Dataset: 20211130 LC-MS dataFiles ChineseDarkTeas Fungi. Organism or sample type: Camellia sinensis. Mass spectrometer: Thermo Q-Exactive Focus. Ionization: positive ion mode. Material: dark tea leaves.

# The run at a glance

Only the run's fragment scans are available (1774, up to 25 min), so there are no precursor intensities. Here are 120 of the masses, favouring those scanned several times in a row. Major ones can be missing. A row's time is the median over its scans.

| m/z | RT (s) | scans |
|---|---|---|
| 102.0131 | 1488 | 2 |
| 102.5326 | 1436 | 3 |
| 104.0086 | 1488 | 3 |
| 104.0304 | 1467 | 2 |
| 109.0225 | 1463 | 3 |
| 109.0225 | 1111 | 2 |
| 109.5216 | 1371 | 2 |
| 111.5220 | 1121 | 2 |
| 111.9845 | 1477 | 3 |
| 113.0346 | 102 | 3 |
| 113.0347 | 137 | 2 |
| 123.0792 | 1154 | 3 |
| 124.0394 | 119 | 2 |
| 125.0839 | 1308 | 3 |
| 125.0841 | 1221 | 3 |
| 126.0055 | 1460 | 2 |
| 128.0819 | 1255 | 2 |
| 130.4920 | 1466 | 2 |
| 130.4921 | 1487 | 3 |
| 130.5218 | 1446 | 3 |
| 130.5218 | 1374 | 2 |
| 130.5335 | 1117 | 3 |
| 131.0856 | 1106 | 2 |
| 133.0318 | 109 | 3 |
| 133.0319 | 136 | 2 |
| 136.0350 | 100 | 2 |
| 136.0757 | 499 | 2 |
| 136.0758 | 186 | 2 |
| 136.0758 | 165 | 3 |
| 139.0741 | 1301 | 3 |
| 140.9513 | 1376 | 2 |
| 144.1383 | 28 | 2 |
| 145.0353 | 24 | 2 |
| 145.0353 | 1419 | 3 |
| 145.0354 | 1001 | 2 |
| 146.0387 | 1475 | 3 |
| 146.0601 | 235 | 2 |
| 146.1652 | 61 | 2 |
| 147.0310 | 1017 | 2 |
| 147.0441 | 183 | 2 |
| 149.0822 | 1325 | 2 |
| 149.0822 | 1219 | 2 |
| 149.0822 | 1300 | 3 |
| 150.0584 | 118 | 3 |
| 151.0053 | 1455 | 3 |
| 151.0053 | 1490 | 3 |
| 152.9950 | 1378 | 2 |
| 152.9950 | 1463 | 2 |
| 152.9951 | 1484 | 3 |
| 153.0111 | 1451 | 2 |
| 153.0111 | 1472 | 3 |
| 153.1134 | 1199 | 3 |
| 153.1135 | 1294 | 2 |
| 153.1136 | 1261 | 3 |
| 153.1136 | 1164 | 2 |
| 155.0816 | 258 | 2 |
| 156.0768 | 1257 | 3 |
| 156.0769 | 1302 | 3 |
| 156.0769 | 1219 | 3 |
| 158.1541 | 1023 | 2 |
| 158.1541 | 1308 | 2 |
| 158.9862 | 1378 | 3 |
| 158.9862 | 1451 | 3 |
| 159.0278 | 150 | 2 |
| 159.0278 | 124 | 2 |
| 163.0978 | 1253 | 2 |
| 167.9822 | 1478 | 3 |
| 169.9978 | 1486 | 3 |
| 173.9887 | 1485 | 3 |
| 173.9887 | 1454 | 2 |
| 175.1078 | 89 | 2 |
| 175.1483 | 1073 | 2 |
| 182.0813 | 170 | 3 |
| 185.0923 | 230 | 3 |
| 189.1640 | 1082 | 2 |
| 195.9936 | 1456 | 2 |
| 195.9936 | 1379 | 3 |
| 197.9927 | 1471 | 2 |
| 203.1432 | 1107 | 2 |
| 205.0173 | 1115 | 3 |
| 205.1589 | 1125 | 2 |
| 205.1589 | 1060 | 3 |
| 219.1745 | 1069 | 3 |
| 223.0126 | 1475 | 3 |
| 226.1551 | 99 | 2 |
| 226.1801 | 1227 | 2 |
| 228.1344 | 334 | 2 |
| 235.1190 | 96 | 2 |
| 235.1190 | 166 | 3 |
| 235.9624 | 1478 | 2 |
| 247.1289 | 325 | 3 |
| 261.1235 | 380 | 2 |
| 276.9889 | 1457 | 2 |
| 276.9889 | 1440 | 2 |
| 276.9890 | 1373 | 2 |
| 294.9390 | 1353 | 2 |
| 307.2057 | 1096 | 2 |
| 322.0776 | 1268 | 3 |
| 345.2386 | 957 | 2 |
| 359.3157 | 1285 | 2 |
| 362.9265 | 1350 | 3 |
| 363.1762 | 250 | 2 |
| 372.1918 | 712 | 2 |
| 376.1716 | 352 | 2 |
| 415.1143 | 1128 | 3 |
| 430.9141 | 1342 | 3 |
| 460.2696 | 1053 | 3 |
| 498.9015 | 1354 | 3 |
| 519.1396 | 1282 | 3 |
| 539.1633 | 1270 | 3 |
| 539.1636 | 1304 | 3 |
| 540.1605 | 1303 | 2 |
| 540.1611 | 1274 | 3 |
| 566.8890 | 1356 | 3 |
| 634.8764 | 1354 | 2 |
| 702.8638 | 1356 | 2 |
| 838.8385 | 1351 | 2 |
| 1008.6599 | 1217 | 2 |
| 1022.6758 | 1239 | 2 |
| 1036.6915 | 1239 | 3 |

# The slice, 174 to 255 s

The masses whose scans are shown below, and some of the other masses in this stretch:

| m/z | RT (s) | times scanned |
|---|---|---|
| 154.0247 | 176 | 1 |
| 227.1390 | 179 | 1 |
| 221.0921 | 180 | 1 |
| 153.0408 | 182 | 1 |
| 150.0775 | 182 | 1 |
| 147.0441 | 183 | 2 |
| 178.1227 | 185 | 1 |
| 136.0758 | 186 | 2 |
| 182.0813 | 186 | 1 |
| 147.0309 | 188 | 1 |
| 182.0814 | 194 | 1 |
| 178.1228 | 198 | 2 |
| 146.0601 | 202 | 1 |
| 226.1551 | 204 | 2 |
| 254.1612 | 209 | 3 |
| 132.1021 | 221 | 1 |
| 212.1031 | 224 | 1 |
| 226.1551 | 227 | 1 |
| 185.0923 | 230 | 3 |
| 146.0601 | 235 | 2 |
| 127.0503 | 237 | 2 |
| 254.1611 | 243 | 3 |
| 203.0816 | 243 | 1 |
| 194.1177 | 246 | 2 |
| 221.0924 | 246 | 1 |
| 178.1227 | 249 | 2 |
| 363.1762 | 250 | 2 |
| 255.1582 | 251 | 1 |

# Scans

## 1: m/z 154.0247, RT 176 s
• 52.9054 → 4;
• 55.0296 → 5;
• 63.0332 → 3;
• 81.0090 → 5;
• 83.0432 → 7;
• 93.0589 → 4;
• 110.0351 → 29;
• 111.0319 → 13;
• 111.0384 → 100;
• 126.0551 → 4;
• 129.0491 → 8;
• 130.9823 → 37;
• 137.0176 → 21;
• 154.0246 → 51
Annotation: Losses from the precursor: CO2 to 110.0351. By mass alone: 110.0351 C4H4N3O+. No confident formula. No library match.

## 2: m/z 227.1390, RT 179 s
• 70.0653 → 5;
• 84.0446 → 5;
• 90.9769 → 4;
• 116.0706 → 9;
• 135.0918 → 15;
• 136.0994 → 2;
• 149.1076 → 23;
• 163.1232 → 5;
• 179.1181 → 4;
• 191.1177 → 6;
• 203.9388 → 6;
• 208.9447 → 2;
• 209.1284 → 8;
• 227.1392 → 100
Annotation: The ion is C11H19N2O3+.
Candidates for C11H18N2O3 [M+H]+, with the chance of each: 13% Cc1nc(C)c(CC(O)C(O)CO)nc1C (in silico); 87% something else

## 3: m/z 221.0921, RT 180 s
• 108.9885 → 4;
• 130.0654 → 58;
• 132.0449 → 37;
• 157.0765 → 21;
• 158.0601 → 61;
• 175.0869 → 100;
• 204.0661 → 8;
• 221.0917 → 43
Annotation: C11H13N2O3+; most likely C11H12N2O3 as [M+H]+. No structure assigned.
Candidates for C11H12N2O3 [M+H]+, with the chance of each: 38% Oxindolylalanine, NC(CC1C(=O)Nc2ccccc21)C(=O)O; 4% O=C(O)C1CC2c3ccccc3NOC2N1; 4% 2-(3-amino-2-oxo-3,4-dihydro-1H-quinolin-4-yl)acetic acid, NC1C(=O)Nc2ccccc2C1CC(=O)O; 3% O=C(O)C1CC2(O)c3ccccc3NC2N1; 51% something else

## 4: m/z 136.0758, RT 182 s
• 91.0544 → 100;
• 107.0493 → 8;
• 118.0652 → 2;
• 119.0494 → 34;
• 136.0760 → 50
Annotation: The ion is C8H10NO+. May be an in-source fragment.

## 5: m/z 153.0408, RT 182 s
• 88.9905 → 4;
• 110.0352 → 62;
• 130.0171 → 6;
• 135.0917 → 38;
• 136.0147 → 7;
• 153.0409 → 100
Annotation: C5H5N4O2+; most likely C5H4N4O2 as [M+H]+. No structure assigned.
Candidates for C5H4N4O2 [M+H]+, with the chance of each: 38% Oxypurinol, O=c1nc2[nH][nH]cc-2c(=O)[nH]1; 62% something else

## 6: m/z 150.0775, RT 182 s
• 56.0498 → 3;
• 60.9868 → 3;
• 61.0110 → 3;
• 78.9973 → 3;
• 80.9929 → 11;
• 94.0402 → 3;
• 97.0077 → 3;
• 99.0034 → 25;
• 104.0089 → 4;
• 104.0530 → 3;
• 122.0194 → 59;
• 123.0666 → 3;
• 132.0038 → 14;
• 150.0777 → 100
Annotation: Best ion formula, uncertain: C6H8N5+.

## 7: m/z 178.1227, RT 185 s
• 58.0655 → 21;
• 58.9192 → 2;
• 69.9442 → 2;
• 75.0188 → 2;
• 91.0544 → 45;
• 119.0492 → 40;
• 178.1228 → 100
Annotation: The ion is C11H16NO+.
Candidates for C11H16NO [M]+, with the chance of each: 34% (3-formylphenyl)methyl-trimethylazanium, C[N+](C)(C)Cc1cccc(C=O)c1; 27% (2-formylphenyl)methyl-trimethylazanium, C[N+](C)(C)Cc1ccccc1C=O; 16% trimethyl(phenacyl)azanium, C[N+](C)(C)CC(=O)c1ccccc1; 4% (4-formylphenyl)methyl-trimethylazanium, C[N+](C)(C)Cc1ccc(C=O)cc1; 19% something else

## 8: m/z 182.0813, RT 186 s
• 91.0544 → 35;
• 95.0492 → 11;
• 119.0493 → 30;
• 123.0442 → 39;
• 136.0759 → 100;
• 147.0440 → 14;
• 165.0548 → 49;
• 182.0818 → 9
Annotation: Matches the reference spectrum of Tyrosine. Formula C9H11NO3, ion [M+H]+, structure NC(Cc1ccc(O)cc1)C(=O)O.

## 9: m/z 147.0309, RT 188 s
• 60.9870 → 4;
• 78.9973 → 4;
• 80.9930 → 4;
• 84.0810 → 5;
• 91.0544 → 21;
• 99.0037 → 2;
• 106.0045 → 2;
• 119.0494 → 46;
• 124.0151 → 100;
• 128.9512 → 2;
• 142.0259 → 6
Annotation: No confident formula. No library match.

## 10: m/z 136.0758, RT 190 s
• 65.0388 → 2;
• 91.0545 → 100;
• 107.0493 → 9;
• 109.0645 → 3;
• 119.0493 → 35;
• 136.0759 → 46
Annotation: The ion is C8H10NO+. May be an in-source fragment.

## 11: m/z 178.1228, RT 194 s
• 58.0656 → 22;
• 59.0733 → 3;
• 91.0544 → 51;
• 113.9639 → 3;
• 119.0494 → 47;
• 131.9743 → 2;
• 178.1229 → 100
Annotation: The ion is C11H16NO+.
Candidates for C11H16NO [M]+, with the chance of each: 34% (3-formylphenyl)methyl-trimethylazanium, C[N+](C)(C)Cc1cccc(C=O)c1; 27% (2-formylphenyl)methyl-trimethylazanium, C[N+](C)(C)Cc1ccccc1C=O; 16% trimethyl(phenacyl)azanium, C[N+](C)(C)CC(=O)c1ccccc1; 4% (4-formylphenyl)methyl-trimethylazanium, C[N+](C)(C)Cc1ccc(C=O)cc1; 19% something else

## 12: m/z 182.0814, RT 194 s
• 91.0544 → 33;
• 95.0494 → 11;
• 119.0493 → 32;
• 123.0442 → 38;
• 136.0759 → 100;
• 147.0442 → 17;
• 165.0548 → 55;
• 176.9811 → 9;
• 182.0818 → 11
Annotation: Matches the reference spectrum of Tyrosine. Formula C9H11NO3, ion [M+H]+, structure NC(Cc1ccc(O)cc1)C(=O)O.

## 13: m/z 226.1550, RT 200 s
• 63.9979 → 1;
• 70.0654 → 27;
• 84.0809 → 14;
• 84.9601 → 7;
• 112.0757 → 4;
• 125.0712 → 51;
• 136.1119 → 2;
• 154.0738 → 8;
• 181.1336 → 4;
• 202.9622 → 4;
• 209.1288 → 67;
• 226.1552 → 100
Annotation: C11H20N3O2+; most likely C11H19N3O2 as [M+H]+. No structure assigned.

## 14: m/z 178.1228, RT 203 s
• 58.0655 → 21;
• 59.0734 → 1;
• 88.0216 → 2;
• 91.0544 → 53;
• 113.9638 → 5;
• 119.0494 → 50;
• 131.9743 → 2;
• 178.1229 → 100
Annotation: The ion is C11H16NO+.
Candidates for C11H16NO [M]+, with the chance of each: 34% (3-formylphenyl)methyl-trimethylazanium, C[N+](C)(C)Cc1cccc(C=O)c1; 27% (2-formylphenyl)methyl-trimethylazanium, C[N+](C)(C)Cc1ccccc1C=O; 16% trimethyl(phenacyl)azanium, C[N+](C)(C)CC(=O)c1ccccc1; 4% (4-formylphenyl)methyl-trimethylazanium, C[N+](C)(C)Cc1ccc(C=O)cc1; 19% something else

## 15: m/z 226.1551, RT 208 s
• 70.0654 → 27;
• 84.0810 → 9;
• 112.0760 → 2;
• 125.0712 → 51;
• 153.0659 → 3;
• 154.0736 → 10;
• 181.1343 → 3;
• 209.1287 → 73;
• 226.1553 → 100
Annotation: C11H20N3O2+; most likely C11H19N3O2 as [M+H]+. No structure assigned.

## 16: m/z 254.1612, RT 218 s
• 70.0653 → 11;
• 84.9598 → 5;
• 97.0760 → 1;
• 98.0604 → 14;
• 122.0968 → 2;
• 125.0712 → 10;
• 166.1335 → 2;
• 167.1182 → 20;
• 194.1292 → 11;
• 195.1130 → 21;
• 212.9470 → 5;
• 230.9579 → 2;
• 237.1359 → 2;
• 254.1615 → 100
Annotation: The ion is C11H20N5O2+.

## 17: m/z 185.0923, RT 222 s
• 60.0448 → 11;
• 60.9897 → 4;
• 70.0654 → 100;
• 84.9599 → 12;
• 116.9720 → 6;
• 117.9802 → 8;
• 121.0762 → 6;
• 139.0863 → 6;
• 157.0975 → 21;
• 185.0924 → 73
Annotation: The ion is C8H13N2O3+.
Candidates for C8H12N2O3 [M+H]+, with the chance of each: 16% O=C1NC(CO)C(=O)N2CCCC12; 84% something else

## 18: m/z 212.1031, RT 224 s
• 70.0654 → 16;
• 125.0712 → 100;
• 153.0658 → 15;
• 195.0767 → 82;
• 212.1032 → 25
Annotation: C9H14N3O3+; most likely C9H13N3O3 as [M+H]+. No structure assigned.
Candidates for C9H13N3O3 [M+H]+, with the chance of each: 12% NC(=O)CC1NC(=O)C2CCCN2C1=O (in silico); 88% something else

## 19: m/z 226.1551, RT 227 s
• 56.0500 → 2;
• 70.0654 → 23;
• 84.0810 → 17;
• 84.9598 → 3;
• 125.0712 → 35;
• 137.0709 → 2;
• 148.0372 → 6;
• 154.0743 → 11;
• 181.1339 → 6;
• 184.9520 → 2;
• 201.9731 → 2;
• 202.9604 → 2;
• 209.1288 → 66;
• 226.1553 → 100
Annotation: C11H20N3O2+; most likely C11H19N3O2 as [M+H]+. No structure assigned.

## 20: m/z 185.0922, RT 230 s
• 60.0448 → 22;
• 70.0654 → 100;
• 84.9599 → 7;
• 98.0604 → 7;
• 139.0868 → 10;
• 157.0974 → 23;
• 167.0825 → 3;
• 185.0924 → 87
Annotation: The ion is C8H13N2O3+.
Candidates for C8H12N2O3 [M+H]+, with the chance of each: 47% O=C1NC(CO)C(=O)N2CCCC12; 53% something else

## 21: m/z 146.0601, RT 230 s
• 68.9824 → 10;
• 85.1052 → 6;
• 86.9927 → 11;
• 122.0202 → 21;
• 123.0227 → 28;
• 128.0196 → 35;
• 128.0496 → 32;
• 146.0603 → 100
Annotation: Losses from the precursor: H2O to 128.0496. Best ion formula, uncertain: C9H8NO+.

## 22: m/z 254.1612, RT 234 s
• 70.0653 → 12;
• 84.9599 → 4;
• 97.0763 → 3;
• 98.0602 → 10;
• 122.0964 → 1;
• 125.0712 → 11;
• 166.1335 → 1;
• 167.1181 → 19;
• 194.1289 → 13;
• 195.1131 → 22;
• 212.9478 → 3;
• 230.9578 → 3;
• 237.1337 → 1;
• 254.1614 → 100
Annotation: The ion is C11H20N5O2+.

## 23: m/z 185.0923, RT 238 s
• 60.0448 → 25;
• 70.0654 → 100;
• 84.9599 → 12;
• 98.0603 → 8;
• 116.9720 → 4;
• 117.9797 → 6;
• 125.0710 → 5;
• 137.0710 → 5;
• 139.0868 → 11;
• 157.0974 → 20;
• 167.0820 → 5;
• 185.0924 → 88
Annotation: The ion is C8H13N2O3+.
Candidates for C8H12N2O3 [M+H]+, with the chance of each: 47% O=C1NC(CO)C(=O)N2CCCC12; 53% something else

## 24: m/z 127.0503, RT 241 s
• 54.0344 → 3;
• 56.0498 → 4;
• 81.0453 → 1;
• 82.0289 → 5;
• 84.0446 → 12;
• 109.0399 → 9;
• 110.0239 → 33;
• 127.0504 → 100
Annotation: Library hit: Thymine; C5H6N2O2; [M+H]+; Cc1cnc(O)nc1O.

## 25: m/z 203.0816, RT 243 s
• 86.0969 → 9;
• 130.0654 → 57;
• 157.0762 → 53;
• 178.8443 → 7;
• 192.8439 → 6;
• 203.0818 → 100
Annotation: C11H11N2O2+; most likely C11H10N2O2 as [M+H]+. No structure assigned.
Candidates for C11H10N2O2 [M+H]+, with the chance of each: 7% Imino-tryptophan, N=C(Cc1c[nH]c2ccccc12)C(=O)O; 4% 2-(4-phenyl-1H-imidazol-5-yl)acetic acid, O=C(O)Cc1[nH]cnc1-c1ccccc1; 89% something else

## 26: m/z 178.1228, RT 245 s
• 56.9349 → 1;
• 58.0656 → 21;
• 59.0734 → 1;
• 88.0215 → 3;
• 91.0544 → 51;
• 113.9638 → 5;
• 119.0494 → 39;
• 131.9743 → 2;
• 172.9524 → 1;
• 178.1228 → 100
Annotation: The ion is C11H16NO+.
Candidates for C11H16NO [M]+, with the chance of each: 34% (3-formylphenyl)methyl-trimethylazanium, C[N+](C)(C)Cc1cccc(C=O)c1; 27% (2-formylphenyl)methyl-trimethylazanium, C[N+](C)(C)Cc1ccccc1C=O; 16% trimethyl(phenacyl)azanium, C[N+](C)(C)CC(=O)c1ccccc1; 4% (4-formylphenyl)methyl-trimethylazanium, C[N+](C)(C)Cc1ccc(C=O)cc1; 19% something else

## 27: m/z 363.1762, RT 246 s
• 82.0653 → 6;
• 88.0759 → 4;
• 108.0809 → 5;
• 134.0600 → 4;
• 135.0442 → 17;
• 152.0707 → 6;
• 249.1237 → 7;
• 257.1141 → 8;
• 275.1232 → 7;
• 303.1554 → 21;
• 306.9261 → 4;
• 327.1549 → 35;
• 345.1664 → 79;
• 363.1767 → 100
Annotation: Best formula C15H26N2O8 as [M+H]+; not identified further.

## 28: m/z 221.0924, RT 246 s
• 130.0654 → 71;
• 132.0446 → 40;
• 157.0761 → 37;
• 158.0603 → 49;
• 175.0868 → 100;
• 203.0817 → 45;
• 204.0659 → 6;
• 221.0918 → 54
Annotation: C11H13N2O3+; most likely C11H12N2O3 as [M+H]+. No structure assigned.
Candidates for C11H12N2O3 [M+H]+, with the chance of each: 37% Oxindolylalanine, NC(CC1C(=O)Nc2ccccc21)C(=O)O; 4% O=C(O)C1CC2c3ccccc3NOC2N1; 4% 2-(3-amino-2-oxo-3,4-dihydro-1H-quinolin-4-yl)acetic acid, NC1C(=O)Nc2ccccc2C1CC(=O)O; 3% O=C(O)C1CC2(O)c3ccccc3NC2N1; 52% something else

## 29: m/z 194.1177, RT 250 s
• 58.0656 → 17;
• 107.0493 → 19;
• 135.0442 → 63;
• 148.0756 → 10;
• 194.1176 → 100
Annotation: C11H16NO2+; most likely C11H16NO2 as [M]+. No structure assigned.
Candidates for C11H16NO2 [M]+, with the chance of each: 52% (4-carboxyphenyl)methyl-trimethylazanium, C[N+](C)(C)Cc1ccc(C(=O)O)cc1; 6% (3-carboxyphenyl)methyl-trimethylazanium, C[N+](C)(C)Cc1cccc(C(=O)O)c1; 42% something else

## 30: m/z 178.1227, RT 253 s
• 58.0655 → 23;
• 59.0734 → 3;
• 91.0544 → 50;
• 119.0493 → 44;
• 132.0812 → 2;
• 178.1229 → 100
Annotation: The ion is C11H16NO+.
Candidates for C11H16NO [M]+, with the chance of each: 34% (3-formylphenyl)methyl-trimethylazanium, C[N+](C)(C)Cc1cccc(C=O)c1; 27% (2-formylphenyl)methyl-trimethylazanium, C[N+](C)(C)Cc1ccccc1C=O; 16% trimethyl(phenacyl)azanium, C[N+](C)(C)CC(=O)c1ccccc1; 4% (4-formylphenyl)methyl-trimethylazanium, C[N+](C)(C)Cc1ccc(C=O)cc1; 19% something else

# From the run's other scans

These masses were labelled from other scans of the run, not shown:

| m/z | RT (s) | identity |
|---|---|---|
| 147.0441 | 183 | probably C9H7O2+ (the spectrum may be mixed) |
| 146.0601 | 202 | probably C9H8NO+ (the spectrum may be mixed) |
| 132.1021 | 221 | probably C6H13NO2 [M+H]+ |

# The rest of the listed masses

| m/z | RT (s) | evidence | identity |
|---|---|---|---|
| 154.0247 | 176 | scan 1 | unknown |
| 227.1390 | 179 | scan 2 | C11H19N2O3+ |
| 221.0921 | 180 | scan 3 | probably C11H12N2O3 [M+H]+ |
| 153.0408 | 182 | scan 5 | probably C5H4N4O2 [M+H]+ |
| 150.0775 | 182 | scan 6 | tentatively C6H8N5+ |
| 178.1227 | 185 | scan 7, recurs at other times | C11H16NO+ (perhaps background, or a peak's tail) |
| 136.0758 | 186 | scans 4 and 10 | C8H10NO+ |
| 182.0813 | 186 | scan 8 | putatively Tyrosine, C9H11NO3 [M+H]+ |
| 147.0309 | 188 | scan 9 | unknown |
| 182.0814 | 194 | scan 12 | putatively Tyrosine, C9H11NO3 [M+H]+ |
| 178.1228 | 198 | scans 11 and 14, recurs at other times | C11H16NO+ (perhaps background, or a peak's tail) |
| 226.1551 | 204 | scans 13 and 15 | probably C11H19N3O2 [M+H]+ |
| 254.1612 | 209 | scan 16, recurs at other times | C11H20N5O2+ (perhaps background, or a peak's tail) |
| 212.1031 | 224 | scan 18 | probably C9H13N3O3 [M+H]+ |
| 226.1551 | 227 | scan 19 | probably C11H19N3O2 [M+H]+ |
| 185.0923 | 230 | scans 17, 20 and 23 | C8H13N2O3+ |
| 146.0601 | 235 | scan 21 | tentatively C9H8NO+ |
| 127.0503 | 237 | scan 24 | putatively Thymine, C5H6N2O2 [M+H]+ |
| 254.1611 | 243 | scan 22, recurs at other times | C11H20N5O2+ (perhaps background, or a peak's tail) |
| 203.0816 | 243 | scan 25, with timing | probably [M+H-H2O]+ of the molecule that gives 221.0924 (C11H12N2O3) |
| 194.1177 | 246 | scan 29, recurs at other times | probably C11H16NO2 [M]+ (perhaps background, or a peak's tail) |
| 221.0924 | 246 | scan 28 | probably C11H12N2O3 [M+H]+ |
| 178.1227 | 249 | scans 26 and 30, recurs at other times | C11H16NO+ (perhaps background, or a peak's tail) |
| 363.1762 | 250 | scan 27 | probably C15H26N2O8 [M+H]+ |
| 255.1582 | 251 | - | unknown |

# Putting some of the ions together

- At 246 s, 2 masses probably come from one molecule, C11H12N2O3: 221.0924 [M+H]+ and 203.0816 [M+H-H2O]+.